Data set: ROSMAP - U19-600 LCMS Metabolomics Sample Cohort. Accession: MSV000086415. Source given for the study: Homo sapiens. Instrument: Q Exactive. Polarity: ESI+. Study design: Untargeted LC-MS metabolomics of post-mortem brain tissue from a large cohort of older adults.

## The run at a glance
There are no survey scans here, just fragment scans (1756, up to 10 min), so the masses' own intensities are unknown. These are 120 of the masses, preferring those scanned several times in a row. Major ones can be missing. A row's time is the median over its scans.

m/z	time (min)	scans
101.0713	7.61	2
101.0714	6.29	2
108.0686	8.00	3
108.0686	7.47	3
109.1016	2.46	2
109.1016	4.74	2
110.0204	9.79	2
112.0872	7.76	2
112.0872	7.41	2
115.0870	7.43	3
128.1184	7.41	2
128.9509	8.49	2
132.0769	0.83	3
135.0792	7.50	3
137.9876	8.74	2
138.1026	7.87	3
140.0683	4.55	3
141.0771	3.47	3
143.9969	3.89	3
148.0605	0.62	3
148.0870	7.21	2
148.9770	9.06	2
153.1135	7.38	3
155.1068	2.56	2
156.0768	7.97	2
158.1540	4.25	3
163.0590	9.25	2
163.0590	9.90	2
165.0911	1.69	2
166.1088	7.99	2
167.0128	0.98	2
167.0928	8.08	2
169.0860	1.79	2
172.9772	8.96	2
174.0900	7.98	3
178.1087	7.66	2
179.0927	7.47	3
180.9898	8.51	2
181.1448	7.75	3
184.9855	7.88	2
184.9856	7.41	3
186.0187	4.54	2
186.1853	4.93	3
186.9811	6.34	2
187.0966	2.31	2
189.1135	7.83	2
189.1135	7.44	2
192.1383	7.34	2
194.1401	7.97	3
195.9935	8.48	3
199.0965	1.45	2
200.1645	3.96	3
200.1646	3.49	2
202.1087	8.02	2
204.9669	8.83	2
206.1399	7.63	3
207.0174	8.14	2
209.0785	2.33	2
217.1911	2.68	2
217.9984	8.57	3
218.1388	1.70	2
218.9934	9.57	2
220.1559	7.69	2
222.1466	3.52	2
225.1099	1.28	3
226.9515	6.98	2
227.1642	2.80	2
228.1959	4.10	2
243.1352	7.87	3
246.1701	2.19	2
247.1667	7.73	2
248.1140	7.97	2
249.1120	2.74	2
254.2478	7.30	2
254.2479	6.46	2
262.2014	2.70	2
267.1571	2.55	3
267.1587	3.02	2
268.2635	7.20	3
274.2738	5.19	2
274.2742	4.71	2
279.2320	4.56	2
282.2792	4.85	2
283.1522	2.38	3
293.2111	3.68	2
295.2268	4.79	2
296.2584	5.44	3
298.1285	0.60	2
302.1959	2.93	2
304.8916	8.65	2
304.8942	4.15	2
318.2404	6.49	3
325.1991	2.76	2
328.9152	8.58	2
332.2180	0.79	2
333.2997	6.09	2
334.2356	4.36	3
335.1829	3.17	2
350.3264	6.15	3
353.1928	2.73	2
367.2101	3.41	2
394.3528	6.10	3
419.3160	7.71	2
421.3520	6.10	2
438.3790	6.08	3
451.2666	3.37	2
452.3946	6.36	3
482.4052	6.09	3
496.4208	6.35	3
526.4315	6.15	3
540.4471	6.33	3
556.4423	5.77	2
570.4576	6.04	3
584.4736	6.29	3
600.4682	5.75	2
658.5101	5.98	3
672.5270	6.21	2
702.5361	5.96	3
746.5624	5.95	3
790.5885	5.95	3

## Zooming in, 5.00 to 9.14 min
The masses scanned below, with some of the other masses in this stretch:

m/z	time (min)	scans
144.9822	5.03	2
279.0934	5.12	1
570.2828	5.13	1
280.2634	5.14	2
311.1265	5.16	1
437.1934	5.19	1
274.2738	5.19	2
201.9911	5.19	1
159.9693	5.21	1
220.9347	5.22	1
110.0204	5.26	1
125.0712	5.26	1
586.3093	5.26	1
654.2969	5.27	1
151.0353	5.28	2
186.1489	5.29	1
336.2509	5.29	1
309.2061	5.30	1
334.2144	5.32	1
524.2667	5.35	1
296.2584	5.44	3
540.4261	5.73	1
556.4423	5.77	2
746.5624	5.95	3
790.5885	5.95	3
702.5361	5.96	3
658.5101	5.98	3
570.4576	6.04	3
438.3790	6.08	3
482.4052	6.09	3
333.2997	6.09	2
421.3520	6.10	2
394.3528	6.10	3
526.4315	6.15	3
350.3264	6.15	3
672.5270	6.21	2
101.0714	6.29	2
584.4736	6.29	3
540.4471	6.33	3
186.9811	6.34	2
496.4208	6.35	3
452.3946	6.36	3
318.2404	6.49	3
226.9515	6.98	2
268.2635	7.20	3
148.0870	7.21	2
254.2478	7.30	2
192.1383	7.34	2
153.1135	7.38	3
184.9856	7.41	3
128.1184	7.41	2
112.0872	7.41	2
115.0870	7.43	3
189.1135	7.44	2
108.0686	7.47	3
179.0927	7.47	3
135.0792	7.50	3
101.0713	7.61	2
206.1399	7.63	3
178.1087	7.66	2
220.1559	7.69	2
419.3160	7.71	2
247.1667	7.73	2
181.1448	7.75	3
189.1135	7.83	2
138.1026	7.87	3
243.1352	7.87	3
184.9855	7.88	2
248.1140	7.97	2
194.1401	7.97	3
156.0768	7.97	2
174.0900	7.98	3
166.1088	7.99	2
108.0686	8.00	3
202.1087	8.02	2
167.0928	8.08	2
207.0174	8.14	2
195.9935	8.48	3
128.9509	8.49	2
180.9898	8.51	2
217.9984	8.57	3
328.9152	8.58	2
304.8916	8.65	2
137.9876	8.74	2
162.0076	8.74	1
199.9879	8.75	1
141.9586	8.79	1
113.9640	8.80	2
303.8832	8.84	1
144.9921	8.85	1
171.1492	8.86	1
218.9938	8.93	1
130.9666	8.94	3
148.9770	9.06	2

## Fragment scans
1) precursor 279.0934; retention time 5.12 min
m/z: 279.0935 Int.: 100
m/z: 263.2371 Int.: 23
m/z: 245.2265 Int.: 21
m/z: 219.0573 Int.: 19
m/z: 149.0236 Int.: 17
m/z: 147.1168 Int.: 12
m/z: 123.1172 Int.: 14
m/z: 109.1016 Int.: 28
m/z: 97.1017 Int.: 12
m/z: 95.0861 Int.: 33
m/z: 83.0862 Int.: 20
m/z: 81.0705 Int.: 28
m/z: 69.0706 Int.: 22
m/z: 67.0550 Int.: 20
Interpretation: The ion is C18H16OP+.

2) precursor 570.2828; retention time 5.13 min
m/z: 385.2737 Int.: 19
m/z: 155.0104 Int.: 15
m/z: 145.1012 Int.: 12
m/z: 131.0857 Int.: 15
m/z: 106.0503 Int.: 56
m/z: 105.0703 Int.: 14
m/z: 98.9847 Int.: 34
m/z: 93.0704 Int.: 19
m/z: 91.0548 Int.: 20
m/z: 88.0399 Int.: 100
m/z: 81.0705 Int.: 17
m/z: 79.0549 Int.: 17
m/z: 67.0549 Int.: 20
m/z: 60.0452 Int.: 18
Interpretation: A weak lead: LPS 22:6, C28H44NO9P, [M+H]+. Confidence 0.59.
Fragment ions: 155.0104 C3H8O5P+ | 145.1012 C11H13+ | 131.0857 C10H11+ | 106.0503 C3H8NO3+ | 105.0703 C8H9+ | 98.9847 H4O4P+ | 93.0704 C7H9+ | 91.0548 C7H7+ | 88.0399 C3H6NO2+ | 81.0705 C6H9+ | 79.0549 C6H7+ | 67.0549 C5H7+ | 60.0452 C2H6NO+

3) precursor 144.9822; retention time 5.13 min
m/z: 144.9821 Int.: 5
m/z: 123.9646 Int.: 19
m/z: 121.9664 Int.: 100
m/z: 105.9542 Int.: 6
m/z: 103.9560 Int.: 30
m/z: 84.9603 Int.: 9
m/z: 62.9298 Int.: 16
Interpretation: Likely inorganic or metal-containing ion. Confidence 0.80.

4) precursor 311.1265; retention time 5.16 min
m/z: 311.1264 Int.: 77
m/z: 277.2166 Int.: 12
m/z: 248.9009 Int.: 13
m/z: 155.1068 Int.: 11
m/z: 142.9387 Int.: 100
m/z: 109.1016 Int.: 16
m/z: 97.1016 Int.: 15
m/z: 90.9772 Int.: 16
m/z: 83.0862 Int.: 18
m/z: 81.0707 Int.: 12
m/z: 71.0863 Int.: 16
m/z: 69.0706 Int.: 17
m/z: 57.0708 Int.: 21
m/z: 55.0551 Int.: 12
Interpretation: By mass alone: 155.1068 C9H15O2+, 109.1016 C8H13+, 97.1016 C7H13+, 83.0862 C6H11+.

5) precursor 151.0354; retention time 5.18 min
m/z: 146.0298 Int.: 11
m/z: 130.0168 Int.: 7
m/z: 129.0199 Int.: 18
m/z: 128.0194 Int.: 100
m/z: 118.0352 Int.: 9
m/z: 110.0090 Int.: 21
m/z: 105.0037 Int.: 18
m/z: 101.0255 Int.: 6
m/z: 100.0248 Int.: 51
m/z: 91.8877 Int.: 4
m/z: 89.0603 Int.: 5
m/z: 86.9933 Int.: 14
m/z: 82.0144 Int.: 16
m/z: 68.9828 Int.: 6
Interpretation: Probably not a sample metabolite as such: magnesium adduct ion, MgC5H7N2O2+. Confidence 0.79.

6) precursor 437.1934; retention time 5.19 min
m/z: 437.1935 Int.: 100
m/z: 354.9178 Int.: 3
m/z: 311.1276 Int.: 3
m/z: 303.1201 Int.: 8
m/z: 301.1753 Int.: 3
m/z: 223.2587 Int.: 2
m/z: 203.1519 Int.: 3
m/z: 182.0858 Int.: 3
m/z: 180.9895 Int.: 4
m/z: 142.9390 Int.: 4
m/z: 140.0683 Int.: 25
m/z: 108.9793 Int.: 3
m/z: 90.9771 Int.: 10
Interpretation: Best ion formula, uncertain: C24H30NaO6+. A better scan would help confirm this.

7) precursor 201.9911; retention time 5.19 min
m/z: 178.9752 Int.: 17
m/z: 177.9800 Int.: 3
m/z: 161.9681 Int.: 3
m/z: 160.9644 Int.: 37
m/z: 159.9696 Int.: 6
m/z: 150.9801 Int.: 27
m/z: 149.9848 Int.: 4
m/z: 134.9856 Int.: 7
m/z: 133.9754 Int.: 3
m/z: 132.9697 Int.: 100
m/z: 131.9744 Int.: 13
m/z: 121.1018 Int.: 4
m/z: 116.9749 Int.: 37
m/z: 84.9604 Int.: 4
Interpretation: Likely inorganic or metal-containing ion. Confidence 0.80.

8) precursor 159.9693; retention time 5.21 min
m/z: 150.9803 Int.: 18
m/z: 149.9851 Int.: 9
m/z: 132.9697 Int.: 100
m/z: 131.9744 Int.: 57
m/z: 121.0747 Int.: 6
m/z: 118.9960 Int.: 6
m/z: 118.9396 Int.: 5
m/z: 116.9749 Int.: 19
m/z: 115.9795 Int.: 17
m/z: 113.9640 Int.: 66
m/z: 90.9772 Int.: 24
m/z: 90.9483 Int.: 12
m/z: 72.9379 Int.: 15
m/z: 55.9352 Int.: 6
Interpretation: Likely inorganic or metal-containing ion. Confidence 0.80.

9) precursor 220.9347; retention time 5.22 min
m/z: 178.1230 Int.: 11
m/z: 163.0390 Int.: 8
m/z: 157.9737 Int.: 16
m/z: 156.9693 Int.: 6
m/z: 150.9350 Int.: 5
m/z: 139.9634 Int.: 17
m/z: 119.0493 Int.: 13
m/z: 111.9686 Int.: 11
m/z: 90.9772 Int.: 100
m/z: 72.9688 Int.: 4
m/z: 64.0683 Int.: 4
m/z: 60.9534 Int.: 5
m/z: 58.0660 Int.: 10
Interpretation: Likely inorganic or metal-containing ion. Confidence 0.80.

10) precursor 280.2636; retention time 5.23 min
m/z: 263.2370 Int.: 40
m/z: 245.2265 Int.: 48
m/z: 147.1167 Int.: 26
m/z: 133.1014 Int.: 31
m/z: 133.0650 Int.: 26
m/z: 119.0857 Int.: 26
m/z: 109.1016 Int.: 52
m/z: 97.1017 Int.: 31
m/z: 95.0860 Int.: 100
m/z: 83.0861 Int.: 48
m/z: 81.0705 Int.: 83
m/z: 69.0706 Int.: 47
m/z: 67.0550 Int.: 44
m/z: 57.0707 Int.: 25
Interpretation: A weak lead: FA 18:2 amide, C18H33NO, [M+H]+. Confidence 0.65.
Fragment ions: 263.2370 C18H31O+ loss of NH3 | 245.2265 C18H29+ loss of H2O + NH3 | 147.1167 C11H15+ | 133.1014 C10H13+ | 119.0857 C9H11+ | 109.1016 C8H13+ | 97.1017 C7H13+ | 95.0860 C7H11+ | 83.0861 C6H11+ | 81.0705 C6H9+ | 69.0706 C5H9+ | 67.0550 C5H7+ | 57.0707 C4H9+

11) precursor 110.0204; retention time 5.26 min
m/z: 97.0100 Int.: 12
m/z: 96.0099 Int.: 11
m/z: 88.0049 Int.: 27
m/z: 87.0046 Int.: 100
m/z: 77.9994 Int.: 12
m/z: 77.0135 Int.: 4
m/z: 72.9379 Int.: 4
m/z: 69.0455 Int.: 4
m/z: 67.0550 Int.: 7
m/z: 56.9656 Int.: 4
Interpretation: Likely inorganic or metal-containing ion. Confidence 0.91.

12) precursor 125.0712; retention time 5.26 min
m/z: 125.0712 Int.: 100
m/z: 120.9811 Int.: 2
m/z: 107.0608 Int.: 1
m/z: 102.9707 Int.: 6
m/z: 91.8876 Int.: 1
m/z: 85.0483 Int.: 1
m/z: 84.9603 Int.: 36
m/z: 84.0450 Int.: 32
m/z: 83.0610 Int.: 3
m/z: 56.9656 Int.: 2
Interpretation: Best ion formula, uncertain: C6H9N2O+.

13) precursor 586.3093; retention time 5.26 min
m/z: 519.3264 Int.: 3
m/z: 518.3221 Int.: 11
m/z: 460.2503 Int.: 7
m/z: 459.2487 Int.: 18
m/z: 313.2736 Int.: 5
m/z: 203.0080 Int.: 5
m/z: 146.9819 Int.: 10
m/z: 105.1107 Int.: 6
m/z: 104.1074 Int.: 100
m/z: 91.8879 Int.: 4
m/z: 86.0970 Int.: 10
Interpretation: By mass alone: 104.1074 C5H14NO+, 86.0970 C5H12N+. Commonly read as 104.1074 (choline), though other structures fit.

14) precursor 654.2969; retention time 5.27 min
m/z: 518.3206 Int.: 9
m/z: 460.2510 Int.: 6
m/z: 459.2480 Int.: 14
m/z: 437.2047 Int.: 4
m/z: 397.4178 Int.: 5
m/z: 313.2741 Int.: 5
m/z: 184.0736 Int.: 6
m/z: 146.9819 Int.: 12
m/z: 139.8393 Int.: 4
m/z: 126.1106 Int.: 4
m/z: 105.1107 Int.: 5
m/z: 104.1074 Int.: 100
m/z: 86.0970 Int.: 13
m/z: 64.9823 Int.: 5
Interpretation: By mass alone: 104.1074 C5H14NO+, 86.0970 C5H12N+. Commonly read as 104.1074 (choline), though other structures fit.

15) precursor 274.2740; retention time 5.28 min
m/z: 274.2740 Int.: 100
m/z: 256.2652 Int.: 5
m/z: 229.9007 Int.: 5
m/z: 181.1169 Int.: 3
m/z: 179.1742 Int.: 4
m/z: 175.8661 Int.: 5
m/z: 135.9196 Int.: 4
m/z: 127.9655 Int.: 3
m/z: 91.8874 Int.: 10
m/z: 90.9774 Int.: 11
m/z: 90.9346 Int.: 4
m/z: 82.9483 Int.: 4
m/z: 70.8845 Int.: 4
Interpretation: Best ion formula, uncertain: C16H36NO2+.

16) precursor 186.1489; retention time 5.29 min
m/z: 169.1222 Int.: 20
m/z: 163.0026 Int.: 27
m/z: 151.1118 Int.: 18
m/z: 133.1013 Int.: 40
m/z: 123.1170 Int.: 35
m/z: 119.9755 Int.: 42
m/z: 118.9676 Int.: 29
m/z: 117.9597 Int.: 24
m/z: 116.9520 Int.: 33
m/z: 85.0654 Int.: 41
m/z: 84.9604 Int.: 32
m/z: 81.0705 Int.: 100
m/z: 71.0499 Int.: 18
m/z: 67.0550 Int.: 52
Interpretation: C10H20NO2+; most likely C10H16O2 as [M+NH4]+. No structure assigned. Confidence 0.75.
Fragment ions: 169.1222 C10H17O2+ loss of NH3 | 151.1118 C10H15O+ loss of H2O + NH3 | 133.1013 C10H13+ loss of 2 H2O + NH3 | 123.1170 C9H15+ loss of CH5NO2 | 85.0654 C5H9O+ | 81.0705 C6H9+ | 71.0499 C4H7O+ | 67.0550 C5H7+

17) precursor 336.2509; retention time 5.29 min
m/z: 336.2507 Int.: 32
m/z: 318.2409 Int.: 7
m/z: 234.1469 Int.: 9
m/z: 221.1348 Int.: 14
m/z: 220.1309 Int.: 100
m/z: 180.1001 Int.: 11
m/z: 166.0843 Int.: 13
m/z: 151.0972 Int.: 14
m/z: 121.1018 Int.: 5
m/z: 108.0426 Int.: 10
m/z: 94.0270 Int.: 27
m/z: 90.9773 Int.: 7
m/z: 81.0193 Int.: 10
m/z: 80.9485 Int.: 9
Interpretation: C18H35NNaO3+; most likely C18H35NO3 as [M+Na]+. No structure assigned. A better scan would help confirm this. Confidence 0.77.
Fragment ions: 336.2507 C18H35NNaO3+ (precursor) | 318.2409 C18H33NNaO2+ loss of H2O | 234.1469 C12H21NNaO2+ | 220.1309 C11H19NNaO2+ | 180.1001 C8H15NNaO2+ | 166.0843 C7H13NNaO2+ | 121.1018 C9H13+ | 108.0426 C4H7NNaO+ | 94.0270 C3H5NNaO+

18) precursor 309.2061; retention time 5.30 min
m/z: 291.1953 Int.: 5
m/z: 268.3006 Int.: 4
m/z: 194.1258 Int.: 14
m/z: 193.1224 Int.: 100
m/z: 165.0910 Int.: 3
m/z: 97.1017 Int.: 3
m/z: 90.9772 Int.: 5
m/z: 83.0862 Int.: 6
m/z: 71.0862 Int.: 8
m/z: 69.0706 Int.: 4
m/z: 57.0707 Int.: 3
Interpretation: C18H29O4+; most likely C18H28O4 as [M+H]+. No structure assigned. Confidence 0.86.
Fragment ions: 193.1224 C12H17O2+ | 83.0862 C6H11+ | 71.0862 C5H11+ | 69.0706 C5H9+

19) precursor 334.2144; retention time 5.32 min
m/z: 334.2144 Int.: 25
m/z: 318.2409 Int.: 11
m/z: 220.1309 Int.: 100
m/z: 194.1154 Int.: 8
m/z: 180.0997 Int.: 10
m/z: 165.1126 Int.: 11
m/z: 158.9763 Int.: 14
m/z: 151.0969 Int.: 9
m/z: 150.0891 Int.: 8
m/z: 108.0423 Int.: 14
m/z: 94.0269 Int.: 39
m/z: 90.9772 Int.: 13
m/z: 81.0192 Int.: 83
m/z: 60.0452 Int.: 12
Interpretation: The ion is C18H33KNO2+. This ion alone may not settle the call. Some main peaks are unassigned, so the spectrum may be mixed.

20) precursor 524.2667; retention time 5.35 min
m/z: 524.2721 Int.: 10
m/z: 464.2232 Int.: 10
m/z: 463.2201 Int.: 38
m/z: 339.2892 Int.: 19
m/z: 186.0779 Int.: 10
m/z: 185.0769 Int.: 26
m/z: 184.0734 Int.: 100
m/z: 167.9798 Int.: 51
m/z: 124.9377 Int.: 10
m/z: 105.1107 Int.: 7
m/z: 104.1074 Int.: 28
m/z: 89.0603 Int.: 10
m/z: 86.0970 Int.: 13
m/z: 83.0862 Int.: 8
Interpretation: By mass alone: 104.1074 C5H14NO+, 89.0603 C4H9O2+, 86.0970 C5H12N+, 83.0862 C6H11+. Commonly read as 104.1074 (choline), though other structures fit.

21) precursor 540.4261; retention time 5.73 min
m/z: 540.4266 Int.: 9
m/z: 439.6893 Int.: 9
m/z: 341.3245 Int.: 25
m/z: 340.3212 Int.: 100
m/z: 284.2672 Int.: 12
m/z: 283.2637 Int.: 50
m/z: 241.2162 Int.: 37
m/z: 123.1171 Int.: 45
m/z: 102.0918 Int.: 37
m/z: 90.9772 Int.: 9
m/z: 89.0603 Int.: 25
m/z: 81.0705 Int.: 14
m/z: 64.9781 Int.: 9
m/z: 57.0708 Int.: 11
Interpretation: Best ion formula, uncertain: C31H58NO6+. Confidence 0.73.
Fragment ions: 540.4266 C31H58NO6+ (precursor) | 340.3212 C21H42NO2+ | 283.2637 C18H35O2+ | 241.2162 C15H29O2+ | 123.1171 C9H15+ | 102.0918 C5H12NO+ | 81.0705 C6H9+ | 57.0708 C4H9+

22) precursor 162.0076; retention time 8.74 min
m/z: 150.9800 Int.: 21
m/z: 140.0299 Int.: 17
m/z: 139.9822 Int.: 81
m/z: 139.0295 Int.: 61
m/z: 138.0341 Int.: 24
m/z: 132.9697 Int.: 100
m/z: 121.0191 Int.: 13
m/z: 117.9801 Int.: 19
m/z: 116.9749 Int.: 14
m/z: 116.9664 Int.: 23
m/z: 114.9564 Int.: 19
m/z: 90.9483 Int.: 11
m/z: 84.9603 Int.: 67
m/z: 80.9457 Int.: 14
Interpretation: Likely inorganic or metal-containing ion. Confidence 0.80.

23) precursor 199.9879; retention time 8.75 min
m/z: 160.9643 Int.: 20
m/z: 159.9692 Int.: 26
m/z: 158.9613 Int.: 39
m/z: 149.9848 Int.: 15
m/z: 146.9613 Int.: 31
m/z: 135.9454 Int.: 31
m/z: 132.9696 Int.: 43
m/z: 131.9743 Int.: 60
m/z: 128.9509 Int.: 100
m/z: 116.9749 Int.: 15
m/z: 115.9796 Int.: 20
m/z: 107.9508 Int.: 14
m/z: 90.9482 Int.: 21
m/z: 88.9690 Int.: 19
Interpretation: Likely inorganic or metal-containing ion. Confidence 0.80.

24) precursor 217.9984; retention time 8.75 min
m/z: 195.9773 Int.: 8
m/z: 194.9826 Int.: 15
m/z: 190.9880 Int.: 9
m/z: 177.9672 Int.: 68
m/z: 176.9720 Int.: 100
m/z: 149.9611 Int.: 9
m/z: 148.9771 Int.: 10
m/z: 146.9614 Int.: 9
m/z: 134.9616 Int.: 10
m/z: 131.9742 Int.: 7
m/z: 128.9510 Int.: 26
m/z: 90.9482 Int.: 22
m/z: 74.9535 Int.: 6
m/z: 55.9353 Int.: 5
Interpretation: Likely inorganic or metal-containing ion. Confidence 0.80.

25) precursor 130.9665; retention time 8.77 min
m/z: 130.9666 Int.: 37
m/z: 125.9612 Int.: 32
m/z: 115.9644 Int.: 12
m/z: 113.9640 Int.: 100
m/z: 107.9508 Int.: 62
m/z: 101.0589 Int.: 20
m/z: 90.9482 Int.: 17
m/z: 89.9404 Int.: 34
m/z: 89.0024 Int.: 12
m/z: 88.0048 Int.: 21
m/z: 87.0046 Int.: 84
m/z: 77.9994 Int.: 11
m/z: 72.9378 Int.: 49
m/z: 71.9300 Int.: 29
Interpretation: Probably not a sample metabolite as such: iron adduct ion, FeC2H5NO2+. Confidence 0.97.

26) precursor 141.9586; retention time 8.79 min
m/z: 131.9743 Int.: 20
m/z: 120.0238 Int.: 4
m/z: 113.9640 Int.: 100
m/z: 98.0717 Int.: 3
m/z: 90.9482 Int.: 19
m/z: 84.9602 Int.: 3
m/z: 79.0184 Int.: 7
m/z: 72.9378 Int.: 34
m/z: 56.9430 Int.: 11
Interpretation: Likely inorganic or metal-containing ion. Confidence 0.80.

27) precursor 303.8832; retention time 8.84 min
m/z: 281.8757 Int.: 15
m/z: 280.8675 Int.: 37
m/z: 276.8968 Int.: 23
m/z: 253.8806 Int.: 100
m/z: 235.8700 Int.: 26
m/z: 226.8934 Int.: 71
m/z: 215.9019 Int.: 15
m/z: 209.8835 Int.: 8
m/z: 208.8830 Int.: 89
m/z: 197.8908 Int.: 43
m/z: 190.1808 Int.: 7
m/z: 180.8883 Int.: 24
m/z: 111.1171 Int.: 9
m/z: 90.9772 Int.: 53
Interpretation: Likely inorganic or metal-containing ion. Confidence 0.80.

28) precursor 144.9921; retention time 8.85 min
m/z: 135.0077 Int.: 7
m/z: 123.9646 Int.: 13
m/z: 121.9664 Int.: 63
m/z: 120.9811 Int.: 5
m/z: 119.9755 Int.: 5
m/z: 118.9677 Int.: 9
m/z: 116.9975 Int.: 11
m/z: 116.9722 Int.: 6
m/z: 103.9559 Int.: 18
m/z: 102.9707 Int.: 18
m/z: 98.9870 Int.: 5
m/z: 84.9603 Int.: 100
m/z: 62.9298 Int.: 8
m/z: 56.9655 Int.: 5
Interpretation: Likely inorganic or metal-containing ion. Confidence 0.80.

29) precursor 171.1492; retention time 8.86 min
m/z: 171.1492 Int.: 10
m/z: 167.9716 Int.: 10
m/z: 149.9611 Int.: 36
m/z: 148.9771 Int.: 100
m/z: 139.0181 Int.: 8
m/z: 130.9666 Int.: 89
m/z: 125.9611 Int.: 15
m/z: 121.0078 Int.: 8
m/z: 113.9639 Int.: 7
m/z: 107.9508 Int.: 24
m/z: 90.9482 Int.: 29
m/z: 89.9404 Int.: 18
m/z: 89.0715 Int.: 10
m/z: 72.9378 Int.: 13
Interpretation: Best ion formula, uncertain: C9H19N2O+. Some main peaks are unassigned, so the spectrum may be mixed.

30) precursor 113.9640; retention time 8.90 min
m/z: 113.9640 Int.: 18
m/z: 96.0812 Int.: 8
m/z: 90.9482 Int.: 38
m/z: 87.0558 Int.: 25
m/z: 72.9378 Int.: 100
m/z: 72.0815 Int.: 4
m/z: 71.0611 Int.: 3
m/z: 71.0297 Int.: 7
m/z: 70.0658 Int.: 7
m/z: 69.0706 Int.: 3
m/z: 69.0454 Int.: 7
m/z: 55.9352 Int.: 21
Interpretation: Probably not a sample metabolite as such: iron adduct ion, FeC2H4NO+. Confidence 0.97.

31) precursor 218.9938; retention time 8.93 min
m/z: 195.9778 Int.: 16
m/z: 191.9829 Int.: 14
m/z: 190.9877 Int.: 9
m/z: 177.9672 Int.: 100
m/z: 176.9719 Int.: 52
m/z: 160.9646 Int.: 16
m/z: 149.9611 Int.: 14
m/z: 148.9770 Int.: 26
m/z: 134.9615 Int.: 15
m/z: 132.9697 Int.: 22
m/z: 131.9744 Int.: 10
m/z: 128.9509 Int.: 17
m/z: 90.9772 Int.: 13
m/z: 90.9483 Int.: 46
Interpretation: Likely inorganic or metal-containing ion. Confidence 0.80.

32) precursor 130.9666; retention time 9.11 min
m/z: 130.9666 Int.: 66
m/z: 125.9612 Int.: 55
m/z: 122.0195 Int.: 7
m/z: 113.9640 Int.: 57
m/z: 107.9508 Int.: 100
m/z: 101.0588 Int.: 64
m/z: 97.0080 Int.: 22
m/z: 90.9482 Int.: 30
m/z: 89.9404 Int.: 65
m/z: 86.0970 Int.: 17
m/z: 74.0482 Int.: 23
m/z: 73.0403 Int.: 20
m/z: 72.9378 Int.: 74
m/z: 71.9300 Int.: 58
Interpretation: Probably not a sample metabolite as such: iron adduct ion, FeC2H5NO2+. Confidence 0.97.

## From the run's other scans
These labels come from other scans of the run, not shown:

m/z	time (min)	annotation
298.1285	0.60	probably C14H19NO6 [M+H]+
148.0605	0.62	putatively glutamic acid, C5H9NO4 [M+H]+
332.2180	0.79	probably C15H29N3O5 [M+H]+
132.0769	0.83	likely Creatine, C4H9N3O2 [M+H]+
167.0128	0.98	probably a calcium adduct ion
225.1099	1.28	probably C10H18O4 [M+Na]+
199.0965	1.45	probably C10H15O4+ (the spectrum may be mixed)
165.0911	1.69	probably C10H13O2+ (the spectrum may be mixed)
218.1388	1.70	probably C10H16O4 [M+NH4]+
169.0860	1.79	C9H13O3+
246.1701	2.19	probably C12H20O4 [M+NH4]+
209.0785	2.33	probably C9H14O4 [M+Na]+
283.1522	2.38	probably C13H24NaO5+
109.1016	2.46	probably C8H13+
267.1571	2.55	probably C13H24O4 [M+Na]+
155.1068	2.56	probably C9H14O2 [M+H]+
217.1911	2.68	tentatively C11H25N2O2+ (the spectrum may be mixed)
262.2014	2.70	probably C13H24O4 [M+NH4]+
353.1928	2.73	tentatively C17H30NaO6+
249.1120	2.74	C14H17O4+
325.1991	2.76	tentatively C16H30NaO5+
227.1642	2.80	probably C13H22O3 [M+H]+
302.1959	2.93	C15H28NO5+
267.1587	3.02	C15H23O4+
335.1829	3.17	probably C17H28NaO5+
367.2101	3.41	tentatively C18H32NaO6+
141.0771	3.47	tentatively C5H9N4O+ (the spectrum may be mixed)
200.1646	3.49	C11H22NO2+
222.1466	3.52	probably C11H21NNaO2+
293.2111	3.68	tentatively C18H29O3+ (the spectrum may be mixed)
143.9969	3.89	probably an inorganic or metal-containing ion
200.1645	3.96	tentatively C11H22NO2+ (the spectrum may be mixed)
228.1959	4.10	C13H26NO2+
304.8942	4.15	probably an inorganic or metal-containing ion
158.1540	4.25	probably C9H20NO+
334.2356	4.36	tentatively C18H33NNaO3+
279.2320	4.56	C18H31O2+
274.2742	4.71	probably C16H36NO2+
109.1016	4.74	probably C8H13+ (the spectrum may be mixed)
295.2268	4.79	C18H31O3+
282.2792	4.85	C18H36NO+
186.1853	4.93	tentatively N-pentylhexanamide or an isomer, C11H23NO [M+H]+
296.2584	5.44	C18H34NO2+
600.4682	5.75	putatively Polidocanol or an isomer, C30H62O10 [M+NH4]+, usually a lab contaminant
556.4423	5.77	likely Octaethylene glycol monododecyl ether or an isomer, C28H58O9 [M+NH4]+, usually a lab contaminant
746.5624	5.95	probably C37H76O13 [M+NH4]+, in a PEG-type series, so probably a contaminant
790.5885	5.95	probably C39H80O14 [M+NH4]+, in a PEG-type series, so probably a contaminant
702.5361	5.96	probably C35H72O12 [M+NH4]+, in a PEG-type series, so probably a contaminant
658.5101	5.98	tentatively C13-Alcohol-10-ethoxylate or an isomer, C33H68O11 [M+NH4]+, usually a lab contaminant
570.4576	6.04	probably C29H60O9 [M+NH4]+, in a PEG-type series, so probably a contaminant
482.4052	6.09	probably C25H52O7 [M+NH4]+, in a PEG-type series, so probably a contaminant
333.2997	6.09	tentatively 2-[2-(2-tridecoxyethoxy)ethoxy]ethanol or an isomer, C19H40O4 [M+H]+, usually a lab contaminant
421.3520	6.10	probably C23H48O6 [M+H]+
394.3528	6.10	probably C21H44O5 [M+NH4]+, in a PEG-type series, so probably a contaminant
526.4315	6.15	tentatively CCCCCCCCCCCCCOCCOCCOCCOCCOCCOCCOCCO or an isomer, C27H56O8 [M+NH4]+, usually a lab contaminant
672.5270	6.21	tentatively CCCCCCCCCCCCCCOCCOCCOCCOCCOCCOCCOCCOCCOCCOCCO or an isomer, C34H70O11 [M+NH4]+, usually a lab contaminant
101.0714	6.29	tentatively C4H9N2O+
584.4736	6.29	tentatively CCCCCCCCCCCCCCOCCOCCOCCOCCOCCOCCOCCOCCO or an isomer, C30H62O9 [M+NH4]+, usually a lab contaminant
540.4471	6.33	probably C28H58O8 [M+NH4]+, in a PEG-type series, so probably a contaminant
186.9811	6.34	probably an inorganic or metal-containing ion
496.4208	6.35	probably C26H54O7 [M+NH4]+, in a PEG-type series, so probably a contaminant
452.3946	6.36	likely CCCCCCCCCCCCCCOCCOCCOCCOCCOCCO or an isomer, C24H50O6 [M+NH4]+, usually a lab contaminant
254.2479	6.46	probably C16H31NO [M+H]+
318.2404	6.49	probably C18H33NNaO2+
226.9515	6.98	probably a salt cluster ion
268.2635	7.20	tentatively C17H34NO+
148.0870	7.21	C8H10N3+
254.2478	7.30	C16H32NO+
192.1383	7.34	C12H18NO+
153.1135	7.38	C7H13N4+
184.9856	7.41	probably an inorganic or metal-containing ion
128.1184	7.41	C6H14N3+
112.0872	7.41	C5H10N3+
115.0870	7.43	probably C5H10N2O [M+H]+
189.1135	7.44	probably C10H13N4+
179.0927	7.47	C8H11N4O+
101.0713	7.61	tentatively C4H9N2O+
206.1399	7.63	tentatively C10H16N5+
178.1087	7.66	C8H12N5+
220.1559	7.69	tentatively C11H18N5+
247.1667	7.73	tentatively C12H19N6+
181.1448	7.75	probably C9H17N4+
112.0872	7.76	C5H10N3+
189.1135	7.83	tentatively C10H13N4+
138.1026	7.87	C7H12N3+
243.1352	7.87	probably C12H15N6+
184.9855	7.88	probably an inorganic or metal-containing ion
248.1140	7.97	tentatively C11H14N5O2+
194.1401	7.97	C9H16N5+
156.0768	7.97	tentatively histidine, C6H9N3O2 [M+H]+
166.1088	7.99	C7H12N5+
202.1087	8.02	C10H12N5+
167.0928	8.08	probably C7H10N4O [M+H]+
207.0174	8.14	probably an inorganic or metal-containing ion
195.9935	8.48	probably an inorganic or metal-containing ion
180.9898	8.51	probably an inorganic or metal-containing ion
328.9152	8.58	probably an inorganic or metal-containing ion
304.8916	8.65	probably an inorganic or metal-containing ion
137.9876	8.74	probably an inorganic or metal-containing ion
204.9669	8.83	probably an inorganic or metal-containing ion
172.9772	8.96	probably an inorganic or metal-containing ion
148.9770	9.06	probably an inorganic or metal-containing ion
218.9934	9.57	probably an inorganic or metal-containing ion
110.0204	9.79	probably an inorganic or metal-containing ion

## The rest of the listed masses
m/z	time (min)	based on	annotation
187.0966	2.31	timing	probably [M+H]+ of the molecule that gives 209.0785 (C9H14O4)
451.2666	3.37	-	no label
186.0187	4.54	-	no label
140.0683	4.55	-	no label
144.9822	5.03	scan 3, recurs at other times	probably an inorganic or metal-containing ion (perhaps background, or a peak's tail)
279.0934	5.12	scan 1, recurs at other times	probably C18H16OP+ (perhaps background, or a peak's tail)
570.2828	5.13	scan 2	tentatively LPS 22:6, C28H44NO9P [M+H]+
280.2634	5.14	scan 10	tentatively FA 18:2 amide, C18H33NO [M+H]+
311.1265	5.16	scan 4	no label
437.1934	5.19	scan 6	tentatively C24H30NaO6+
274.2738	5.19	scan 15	tentatively C16H36NO2+
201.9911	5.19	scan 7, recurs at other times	probably an inorganic or metal-containing ion (perhaps background, or a peak's tail)
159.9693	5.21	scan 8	probably an inorganic or metal-containing ion
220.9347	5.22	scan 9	probably an inorganic or metal-containing ion
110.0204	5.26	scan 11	probably an inorganic or metal-containing ion
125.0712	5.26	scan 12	tentatively C6H9N2O+
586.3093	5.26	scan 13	no label
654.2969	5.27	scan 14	no label
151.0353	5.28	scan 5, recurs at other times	probably a magnesium adduct ion (perhaps background, or a peak's tail)
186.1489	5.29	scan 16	probably C10H16O2 [M+NH4]+
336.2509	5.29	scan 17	probably C18H35NO3 [M+Na]+
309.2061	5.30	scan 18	probably C18H28O4 [M+H]+
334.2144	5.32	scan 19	probably C18H33KNO2+ (the spectrum may be mixed)
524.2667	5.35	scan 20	no label
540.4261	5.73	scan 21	tentatively C31H58NO6+
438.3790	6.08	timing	probably [M+NH4]+ of the molecule that gives 421.3520 (C23H48O6)
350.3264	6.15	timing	probably [M+NH4]+ of the molecule that gives 333.2997 (tentatively 2-[2-(2-tridecoxyethoxy)ethoxy]ethanol or an isomer), usually a lab contaminant
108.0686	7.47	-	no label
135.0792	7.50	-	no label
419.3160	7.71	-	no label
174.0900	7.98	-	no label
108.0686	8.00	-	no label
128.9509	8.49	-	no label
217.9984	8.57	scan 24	probably an inorganic or metal-containing ion
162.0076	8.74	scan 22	probably an inorganic or metal-containing ion
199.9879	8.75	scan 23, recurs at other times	probably an inorganic or metal-containing ion (perhaps background, or a peak's tail)
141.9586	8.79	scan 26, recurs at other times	probably an inorganic or metal-containing ion (perhaps background, or a peak's tail)
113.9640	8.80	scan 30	probably an iron adduct ion
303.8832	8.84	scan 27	probably an inorganic or metal-containing ion
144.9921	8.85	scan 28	probably an inorganic or metal-containing ion
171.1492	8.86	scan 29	tentatively C9H19N2O+ (the spectrum may be mixed)
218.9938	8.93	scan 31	probably an inorganic or metal-containing ion
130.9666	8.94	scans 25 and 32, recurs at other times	probably an iron adduct ion (perhaps background, or a peak's tail)
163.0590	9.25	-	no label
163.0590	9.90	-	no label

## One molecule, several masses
- At 2.33 min, 2 masses probably come from one molecule, C9H14O4: 209.0785 [M+Na]+ and 187.0966 [M+H]+.
- At 6.09 min, 2 masses probably come from one molecule, tentatively 2-[2-(2-tridecoxyethoxy)ethoxy]ethanol or an isomer (C19H40O4), usually a lab contaminant: 333.2997 [M+H]+ and 350.3264 [M+NH4]+.
- At 6.10 min, 2 masses probably come from one molecule, C23H48O6: 421.3520 [M+H]+ and 438.3790 [M+NH4]+.